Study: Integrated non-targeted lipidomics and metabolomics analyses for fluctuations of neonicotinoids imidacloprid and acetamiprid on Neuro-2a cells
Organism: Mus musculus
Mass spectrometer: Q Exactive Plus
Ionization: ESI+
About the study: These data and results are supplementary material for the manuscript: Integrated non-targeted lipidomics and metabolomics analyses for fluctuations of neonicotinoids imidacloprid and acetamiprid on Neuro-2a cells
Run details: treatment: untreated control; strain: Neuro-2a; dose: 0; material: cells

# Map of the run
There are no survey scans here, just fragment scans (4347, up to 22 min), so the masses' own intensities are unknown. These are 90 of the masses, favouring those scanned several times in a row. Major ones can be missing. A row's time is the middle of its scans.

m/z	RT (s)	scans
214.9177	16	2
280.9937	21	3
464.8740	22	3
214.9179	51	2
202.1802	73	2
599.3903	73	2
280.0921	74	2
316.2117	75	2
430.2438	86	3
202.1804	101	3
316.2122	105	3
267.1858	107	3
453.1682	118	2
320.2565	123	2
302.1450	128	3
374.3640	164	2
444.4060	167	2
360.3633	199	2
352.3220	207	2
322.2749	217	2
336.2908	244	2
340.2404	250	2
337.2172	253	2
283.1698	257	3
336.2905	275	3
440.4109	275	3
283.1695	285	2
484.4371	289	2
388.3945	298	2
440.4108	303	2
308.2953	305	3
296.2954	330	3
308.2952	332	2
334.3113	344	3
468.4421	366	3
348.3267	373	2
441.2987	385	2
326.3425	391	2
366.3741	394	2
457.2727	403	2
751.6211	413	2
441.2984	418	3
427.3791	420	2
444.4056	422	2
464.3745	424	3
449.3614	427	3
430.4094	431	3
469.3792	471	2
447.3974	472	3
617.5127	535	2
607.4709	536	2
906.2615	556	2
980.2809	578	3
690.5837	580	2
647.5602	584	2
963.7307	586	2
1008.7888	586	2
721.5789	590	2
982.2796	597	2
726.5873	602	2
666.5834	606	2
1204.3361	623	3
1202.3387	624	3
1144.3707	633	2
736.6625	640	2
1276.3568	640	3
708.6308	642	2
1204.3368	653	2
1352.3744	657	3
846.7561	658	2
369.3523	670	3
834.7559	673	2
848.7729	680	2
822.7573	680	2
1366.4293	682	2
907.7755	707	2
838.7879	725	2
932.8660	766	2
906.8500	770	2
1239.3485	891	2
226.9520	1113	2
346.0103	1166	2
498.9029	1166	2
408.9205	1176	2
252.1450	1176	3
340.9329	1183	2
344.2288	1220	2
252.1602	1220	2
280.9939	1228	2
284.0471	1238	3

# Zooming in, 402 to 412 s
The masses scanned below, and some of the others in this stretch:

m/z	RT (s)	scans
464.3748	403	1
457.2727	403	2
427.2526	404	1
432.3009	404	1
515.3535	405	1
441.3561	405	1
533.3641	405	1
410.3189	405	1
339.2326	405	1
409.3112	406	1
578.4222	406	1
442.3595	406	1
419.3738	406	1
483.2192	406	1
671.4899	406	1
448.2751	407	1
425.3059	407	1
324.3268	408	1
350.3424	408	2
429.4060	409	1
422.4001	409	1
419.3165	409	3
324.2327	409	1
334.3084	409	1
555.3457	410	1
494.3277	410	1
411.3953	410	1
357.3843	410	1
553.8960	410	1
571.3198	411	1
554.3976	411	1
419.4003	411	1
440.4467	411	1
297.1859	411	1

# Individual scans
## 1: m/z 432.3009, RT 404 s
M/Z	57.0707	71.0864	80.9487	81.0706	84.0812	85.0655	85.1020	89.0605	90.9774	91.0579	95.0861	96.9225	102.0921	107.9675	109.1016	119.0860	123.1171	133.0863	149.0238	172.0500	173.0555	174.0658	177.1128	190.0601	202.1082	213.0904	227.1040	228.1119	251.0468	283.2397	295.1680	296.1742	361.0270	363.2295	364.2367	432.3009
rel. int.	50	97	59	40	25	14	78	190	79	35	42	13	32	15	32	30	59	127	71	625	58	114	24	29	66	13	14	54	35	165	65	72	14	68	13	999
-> Fragments with one fitting formula: 109.1016 C8H13+, 102.0921 C5H12NO+, 95.0861 C7H11+, 89.0605 C4H9O2+, 85.1020 C6H13+, 81.0706 C6H9+, 71.0864 C5H11+, 57.0707 C4H9+. Possible markers: 89.0605 (polyethylene glycol unit). No confident formula. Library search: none.

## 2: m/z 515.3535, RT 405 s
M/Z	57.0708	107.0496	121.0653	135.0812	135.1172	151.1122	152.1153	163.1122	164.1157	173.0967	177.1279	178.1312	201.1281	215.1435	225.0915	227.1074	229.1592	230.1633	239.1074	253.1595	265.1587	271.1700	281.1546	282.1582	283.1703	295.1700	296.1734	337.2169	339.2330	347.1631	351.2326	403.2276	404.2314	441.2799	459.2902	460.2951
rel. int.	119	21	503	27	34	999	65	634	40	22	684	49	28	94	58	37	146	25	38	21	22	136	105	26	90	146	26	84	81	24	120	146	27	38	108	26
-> Formula candidates: C35H47O3+ 0.72. The first would be C35H46O3 as [M+H]+. If C35H47O3+: fragment formulas: 459.2902 C31H39O3+, 403.2276 C27H31O3+, 351.2326 C24H31O2+, 339.2330 C23H31O2+, 337.2169 C23H29O2+, 295.1700 C20H23O2+, 283.1703 C19H23O2+, 281.1546 C19H21O2+, 271.1700 C18H23O2+, 229.1592 C16H21O+, 225.0915 C15H13O2+, 215.1435 C15H19O+, 177.1279 C12H17O+, 163.1122 C11H15O+, 151.1122 C10H15O+, 121.0653 C8H9O+, 57.0708 C4H9+. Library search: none.

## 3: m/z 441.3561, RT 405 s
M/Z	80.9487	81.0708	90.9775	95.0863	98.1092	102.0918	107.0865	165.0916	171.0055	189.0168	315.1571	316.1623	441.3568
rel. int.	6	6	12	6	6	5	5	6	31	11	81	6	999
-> Fragments with one fitting formula: 107.0865 C8H11+, 102.0918 C5H12NO+, 95.0863 C7H11+, 81.0708 C6H9+. No confident formula. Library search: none.

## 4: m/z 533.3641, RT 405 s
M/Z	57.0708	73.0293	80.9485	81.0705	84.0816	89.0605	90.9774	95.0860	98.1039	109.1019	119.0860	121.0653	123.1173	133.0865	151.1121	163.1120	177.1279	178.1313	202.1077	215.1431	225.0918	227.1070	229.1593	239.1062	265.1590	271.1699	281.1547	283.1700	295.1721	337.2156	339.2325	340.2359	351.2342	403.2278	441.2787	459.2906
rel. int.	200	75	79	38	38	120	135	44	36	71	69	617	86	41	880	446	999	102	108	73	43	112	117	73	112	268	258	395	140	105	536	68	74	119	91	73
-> Formula candidates: C35H49O4+ 0.63. If C35H49O4+: peaks explained: 459.2906 C31H39O3+, 403.2278 C27H31O3+, 351.2342 C24H31O2+, 339.2325 C23H31O2+, 295.1721 C20H23O2+, 283.1700 C19H23O2+, 281.1547 C19H21O2+, 271.1699 C18H23O2+, 265.1590 C19H21O+, 229.1593 C16H21O+, 227.1070 C15H15O2+, 225.0918 C15H13O2+, 177.1279 C12H17O+, 163.1120 C11H15O+, 151.1121 C10H15O+, 121.0653 C8H9O+, 119.0860 C9H11+, 109.1019 C8H13+, 95.0860 C7H11+, 73.0293 C3H5O2+, 57.0708 C4H9+. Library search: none.

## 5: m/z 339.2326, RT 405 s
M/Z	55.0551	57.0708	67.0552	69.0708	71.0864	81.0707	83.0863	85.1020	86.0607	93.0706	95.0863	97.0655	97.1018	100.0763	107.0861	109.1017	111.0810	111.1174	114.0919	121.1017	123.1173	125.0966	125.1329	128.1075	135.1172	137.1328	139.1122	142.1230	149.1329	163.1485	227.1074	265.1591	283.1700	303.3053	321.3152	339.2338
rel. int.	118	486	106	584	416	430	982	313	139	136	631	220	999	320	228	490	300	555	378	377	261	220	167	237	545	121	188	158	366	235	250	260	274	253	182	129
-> Neutral losses: C4H8 to 283.1700. Fragments with one fitting formula: 163.1485 C12H19+, 149.1329 C11H17+, 137.1328 C10H17+, 135.1172 C10H15+, 128.1075 C7H14NO+, 125.1329 C9H17+, 125.0966 C8H13O+, 121.1017 C9H13+, 114.0919 C6H12NO+, 111.1174 C8H15+, 111.0810 C7H11O+, 109.1017 C8H13+, 107.0861 C8H11+, 100.0763 C5H10NO+, 97.1018 C7H13+, 97.0655 C6H9O+, 95.0863 C7H11+, 93.0706 C7H9+, 86.0607 C4H8NO+, 85.1020 C6H13+, 83.0863 C6H11+, 81.0707 C6H9+, 71.0864 C5H11+, 69.0708 C5H9+, 67.0552 C5H7+, 57.0708 C4H9+, 55.0551 C4H7+. No confident formula. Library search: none.

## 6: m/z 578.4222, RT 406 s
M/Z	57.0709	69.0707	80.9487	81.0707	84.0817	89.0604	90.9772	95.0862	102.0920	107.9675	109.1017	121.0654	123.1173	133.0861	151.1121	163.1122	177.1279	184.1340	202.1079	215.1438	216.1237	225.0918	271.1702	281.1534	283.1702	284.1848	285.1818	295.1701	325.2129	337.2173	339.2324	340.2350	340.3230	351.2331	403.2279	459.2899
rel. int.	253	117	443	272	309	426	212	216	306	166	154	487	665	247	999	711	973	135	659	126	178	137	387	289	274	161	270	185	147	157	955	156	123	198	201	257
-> Best ion formula, uncertain: C37H56NO4+.
Assigned peaks: 57.0709 C4H9+; 69.0707 C5H9+; 81.0707 C6H9+; 95.0862 C7H11+; 109.1017 C8H13+; 121.0654 C8H9O+; 151.1121 C10H15O+; 163.1122 C11H15O+; 177.1279 C12H17O+; 184.1340 C10H18NO2+; 202.1079 C9H16NO4+; 215.1438 C15H19O+; 216.1237 C10H18NO4+; 225.0918 C15H13O2+; 271.1702 C18H23O2+; 283.1702 C19H23O2+; 295.1701 C20H23O2+; 337.2173 C23H29O2+; 339.2324 C23H31O2+; 340.3230 C21H42NO2+; 351.2331 C24H31O2+

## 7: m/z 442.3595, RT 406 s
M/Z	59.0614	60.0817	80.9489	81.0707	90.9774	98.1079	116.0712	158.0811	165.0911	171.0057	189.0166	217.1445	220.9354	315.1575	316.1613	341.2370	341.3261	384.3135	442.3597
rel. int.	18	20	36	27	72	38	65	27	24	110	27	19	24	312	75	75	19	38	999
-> Fragments with one fitting formula: 116.0712 C5H10NO2+, 81.0707 C6H9+, 60.0817 C3H10N+, 59.0614 C2H7N2+. No confident formula. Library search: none.

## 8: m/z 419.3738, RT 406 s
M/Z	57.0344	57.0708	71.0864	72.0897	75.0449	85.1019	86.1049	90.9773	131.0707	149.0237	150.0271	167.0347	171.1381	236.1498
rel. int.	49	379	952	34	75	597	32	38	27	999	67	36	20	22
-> Best ion formula, uncertain: C24H51O5+.
Assigned peaks: 57.0344 C3H5O+; 57.0708 C4H9+; 71.0864 C5H11+; 75.0449 C3H7O2+; 85.1019 C6H13+
Chance of each structure for C24H50O5 [M+H]+: 2-[2-[2-(2-hexadecoxyethoxy)ethoxy]ethoxy]ethanol, CCCCCCCCCCCCCCCCOCCOCCOCCOCCO, p=0.49; none of these, p=0.51

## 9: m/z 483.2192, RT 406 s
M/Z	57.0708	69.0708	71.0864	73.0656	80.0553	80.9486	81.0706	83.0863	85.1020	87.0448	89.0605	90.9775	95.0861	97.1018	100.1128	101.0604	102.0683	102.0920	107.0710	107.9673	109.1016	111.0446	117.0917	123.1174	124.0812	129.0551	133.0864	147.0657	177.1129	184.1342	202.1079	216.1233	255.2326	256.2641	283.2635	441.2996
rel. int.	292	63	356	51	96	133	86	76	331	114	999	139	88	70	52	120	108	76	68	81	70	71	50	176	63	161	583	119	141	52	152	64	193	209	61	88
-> Formula candidates: C19H35N2O12+ 0.70. If C19H35N2O12+: assigned product ions: 255.2326 C16H31O2+, 216.1233 C10H18NO4+, 202.1079 C9H16NO4+, 184.1342 C10H18NO2+, 177.1129 C8H17O4+, 147.0657 C6H11O4+, 133.0864 C6H13O3+, 129.0551 C6H9O3+, 117.0917 C6H13O2+, 111.0446 C6H7O2+, 109.1016 C8H13+, 107.0710 C4H11O3+, 102.0920 C5H12NO+, 101.0604 C5H9O2+, 100.1128 C6H14N+, 97.1018 C7H13+, 95.0861 C7H11+, 89.0605 C4H9O2+, 87.0448 C4H7O2+, 85.1020 C6H13+, 83.0863 C6H11+, 81.0706 C6H9+, 73.0656 C4H9O+, 71.0864 C5H11+, 69.0708 C5H9+, 57.0708 C4H9+. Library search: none.

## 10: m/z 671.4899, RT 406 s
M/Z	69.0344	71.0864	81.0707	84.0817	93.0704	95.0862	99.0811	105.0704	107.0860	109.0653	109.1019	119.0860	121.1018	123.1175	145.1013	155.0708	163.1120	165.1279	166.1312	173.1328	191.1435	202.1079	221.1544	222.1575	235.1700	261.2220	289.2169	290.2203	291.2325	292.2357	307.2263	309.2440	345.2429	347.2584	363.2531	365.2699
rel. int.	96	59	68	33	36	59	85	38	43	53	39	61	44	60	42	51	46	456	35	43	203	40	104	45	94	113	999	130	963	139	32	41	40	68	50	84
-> Likely formula C41H66O7 ([M+H]+, ion C41H67O7+). Class: Fatty Acyls.
Assigned peaks: 69.0344 C4H5O+; 71.0864 C5H11+; 81.0707 C6H9+; 95.0862 C7H11+; 99.0811 C6H11O+; 107.0860 C8H11+; 109.0653 C7H9O+; 119.0860 C9H11+; 121.1018 C9H13+; 145.1013 C11H13+; 155.0708 C8H11O3+; 163.1120 C11H15O+; 165.1279 C11H17O+; 173.1328 C13H17+; 191.1435 C13H19O+; 221.1544 C14H21O2+; 235.1700 C15H23O2+; 261.2220 C18H29O+; 289.2169 C19H29O2+; 291.2325 C19H31O2+; 309.2440 C19H33O3+; 347.2584 C22H35O3+; 365.2699 C22H37O4+

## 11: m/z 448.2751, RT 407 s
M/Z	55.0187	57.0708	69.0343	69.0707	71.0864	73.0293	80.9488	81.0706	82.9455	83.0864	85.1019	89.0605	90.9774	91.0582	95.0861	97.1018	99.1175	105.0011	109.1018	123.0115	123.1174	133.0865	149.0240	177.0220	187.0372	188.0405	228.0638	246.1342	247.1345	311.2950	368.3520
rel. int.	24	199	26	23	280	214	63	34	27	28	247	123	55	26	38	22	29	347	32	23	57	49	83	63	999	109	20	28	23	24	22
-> Fragments with one fitting formula: 89.0605 C4H9O2+, 85.1019 C6H13+, 73.0293 C3H5O2+, 71.0864 C5H11+, 57.0708 C4H9+. No confident formula. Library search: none.

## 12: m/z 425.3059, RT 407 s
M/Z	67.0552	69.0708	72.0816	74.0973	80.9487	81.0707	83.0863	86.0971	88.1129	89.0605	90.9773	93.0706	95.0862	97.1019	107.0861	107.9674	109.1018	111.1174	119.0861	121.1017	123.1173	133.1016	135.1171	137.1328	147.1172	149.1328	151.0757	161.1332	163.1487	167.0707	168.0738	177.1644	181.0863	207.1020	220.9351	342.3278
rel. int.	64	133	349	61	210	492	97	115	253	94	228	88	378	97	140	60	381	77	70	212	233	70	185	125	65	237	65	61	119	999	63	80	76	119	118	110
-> Fragments with one fitting formula: 163.1487 C12H19+, 161.1332 C12H17+, 149.1328 C11H17+, 147.1172 C11H15+, 137.1328 C10H17+, 135.1171 C10H15+, 133.1016 C10H13+, 121.1017 C9H13+, 119.0861 C9H11+, 111.1174 C8H15+, 109.1018 C8H13+, 107.0861 C8H11+, 97.1019 C7H13+, 95.0862 C7H11+, 93.0706 C7H9+, 89.0605 C4H9O2+, 88.1129 C5H14N+, 86.0971 C5H12N+, 83.0863 C6H11+, 81.0707 C6H9+, 74.0973 C4H12N+, 72.0816 C4H10N+, 69.0708 C5H9+, 67.0552 C5H7+. No confident formula. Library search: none.

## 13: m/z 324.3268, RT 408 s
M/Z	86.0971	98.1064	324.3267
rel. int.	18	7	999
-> Likely formula C21H41NO ([M+H]+, ion C21H42NO+). A better scan would help confirm this.
Assigned peaks: 86.0971 C5H12N+; 324.3267 C21H42NO+ precursor
Chance of each structure: 1-piperidin-1-ylhexadecan-1-one, CCCCCCCCCCCCCCCC(=O)N1CCCCC1 as [M+H]+, p=0.35; N-[(2R)-1-hydroxy-3-methylbutan-2-yl]hexadecanamide, CCCCCCCCCCCCCCCC(=O)NC(CO)C(C)C as [M+H-H2O]+, p=0.04; none of these, p=0.61

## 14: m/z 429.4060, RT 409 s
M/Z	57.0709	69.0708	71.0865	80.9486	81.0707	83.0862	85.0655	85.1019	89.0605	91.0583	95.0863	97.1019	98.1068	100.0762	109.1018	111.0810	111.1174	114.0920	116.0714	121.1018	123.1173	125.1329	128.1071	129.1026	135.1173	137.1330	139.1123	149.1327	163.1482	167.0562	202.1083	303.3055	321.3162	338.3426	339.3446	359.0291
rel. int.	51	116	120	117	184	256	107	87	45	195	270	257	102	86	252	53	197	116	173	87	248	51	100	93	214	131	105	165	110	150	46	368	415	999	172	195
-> Best ion formula, uncertain: C25H53N2O3+.
Assigned peaks: 57.0709 C4H9+; 69.0708 C5H9+; 71.0865 C5H11+; 81.0707 C6H9+; 83.0862 C6H11+; 85.0655 C5H9O+; 85.1019 C6H13+; 95.0863 C7H11+; 97.1019 C7H13+; 100.0762 C5H10NO+; 109.1018 C8H13+; 111.0810 C7H11O+; 111.1174 C8H15+; 114.0920 C6H12NO+; 116.0714 C5H10NO2+; 121.1018 C9H13+; 125.1329 C9H17+; 128.1071 C7H14NO+; 129.1026 C6H13N2O+; 135.1173 C10H15+; 137.1330 C10H17+; 139.1123 C9H15O+; 149.1327 C11H17+; 163.1482 C12H19+; 303.3055 C22H39+; 321.3162 C22H41O+; 338.3426 C22H44NO+ (C3H9NO2 lost)

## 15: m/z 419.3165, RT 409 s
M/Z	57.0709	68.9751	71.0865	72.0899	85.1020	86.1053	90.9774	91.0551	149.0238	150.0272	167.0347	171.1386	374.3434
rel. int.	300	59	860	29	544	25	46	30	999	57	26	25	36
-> Level 4: C26H43O4+.
Assigned peaks: 57.0709 C4H9+; 71.0865 C5H11+; 85.1020 C6H13+; 149.0238 C8H5O3+

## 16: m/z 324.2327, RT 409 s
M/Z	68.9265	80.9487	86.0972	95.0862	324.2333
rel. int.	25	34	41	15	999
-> Composition C22H30NO+; not identified further.

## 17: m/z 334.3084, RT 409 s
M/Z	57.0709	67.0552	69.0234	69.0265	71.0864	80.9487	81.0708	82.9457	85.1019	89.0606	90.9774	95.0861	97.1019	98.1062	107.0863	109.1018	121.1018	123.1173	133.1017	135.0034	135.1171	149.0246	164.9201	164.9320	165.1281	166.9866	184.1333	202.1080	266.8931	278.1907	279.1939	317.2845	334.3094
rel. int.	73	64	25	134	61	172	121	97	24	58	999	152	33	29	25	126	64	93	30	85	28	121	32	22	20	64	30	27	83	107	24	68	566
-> Fragments with one fitting formula: 121.1018 C9H13+, 109.1018 C8H13+, 95.0861 C7H11+, 89.0606 C4H9O2+, 81.0708 C6H9+, 71.0864 C5H11+, 67.0552 C5H7+. No confident formula. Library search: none.

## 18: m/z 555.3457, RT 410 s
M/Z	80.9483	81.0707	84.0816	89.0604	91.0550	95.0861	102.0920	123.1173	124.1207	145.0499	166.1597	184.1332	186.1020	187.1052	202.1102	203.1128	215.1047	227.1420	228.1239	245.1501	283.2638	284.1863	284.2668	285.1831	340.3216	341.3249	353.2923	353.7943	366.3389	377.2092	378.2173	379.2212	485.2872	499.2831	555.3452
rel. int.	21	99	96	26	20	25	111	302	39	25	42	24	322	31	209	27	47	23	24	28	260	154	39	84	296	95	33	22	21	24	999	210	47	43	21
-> Fragments with one fitting formula: 102.0920 C5H12NO+, 84.0816 C5H10N+, 81.0707 C6H9+. No confident formula. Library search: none.

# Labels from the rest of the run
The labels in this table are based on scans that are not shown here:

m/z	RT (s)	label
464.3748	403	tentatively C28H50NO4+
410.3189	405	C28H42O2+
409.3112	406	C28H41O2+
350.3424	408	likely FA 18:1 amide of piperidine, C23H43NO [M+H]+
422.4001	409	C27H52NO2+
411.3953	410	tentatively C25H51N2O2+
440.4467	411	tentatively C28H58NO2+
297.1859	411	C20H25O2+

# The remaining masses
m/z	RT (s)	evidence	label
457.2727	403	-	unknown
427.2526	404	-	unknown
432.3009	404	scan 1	unknown
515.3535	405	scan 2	unknown
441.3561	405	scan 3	unknown
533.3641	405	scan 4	unknown
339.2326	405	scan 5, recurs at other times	unknown (perhaps background, or a peak's tail)
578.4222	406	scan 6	tentatively C37H56NO4+
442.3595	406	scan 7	unknown
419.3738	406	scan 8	tentatively C24H51O5+
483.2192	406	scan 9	unknown
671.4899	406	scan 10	probably C41H66O7 [M+H]+
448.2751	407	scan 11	unknown
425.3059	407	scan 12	unknown
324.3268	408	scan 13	probably C21H41NO [M+H]+
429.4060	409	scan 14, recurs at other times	tentatively C25H53N2O3+ (perhaps background, or a peak's tail)
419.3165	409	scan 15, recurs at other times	C26H43O4+ (perhaps background, or a peak's tail)
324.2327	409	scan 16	probably C22H30NO+
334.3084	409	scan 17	unknown
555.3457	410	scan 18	unknown
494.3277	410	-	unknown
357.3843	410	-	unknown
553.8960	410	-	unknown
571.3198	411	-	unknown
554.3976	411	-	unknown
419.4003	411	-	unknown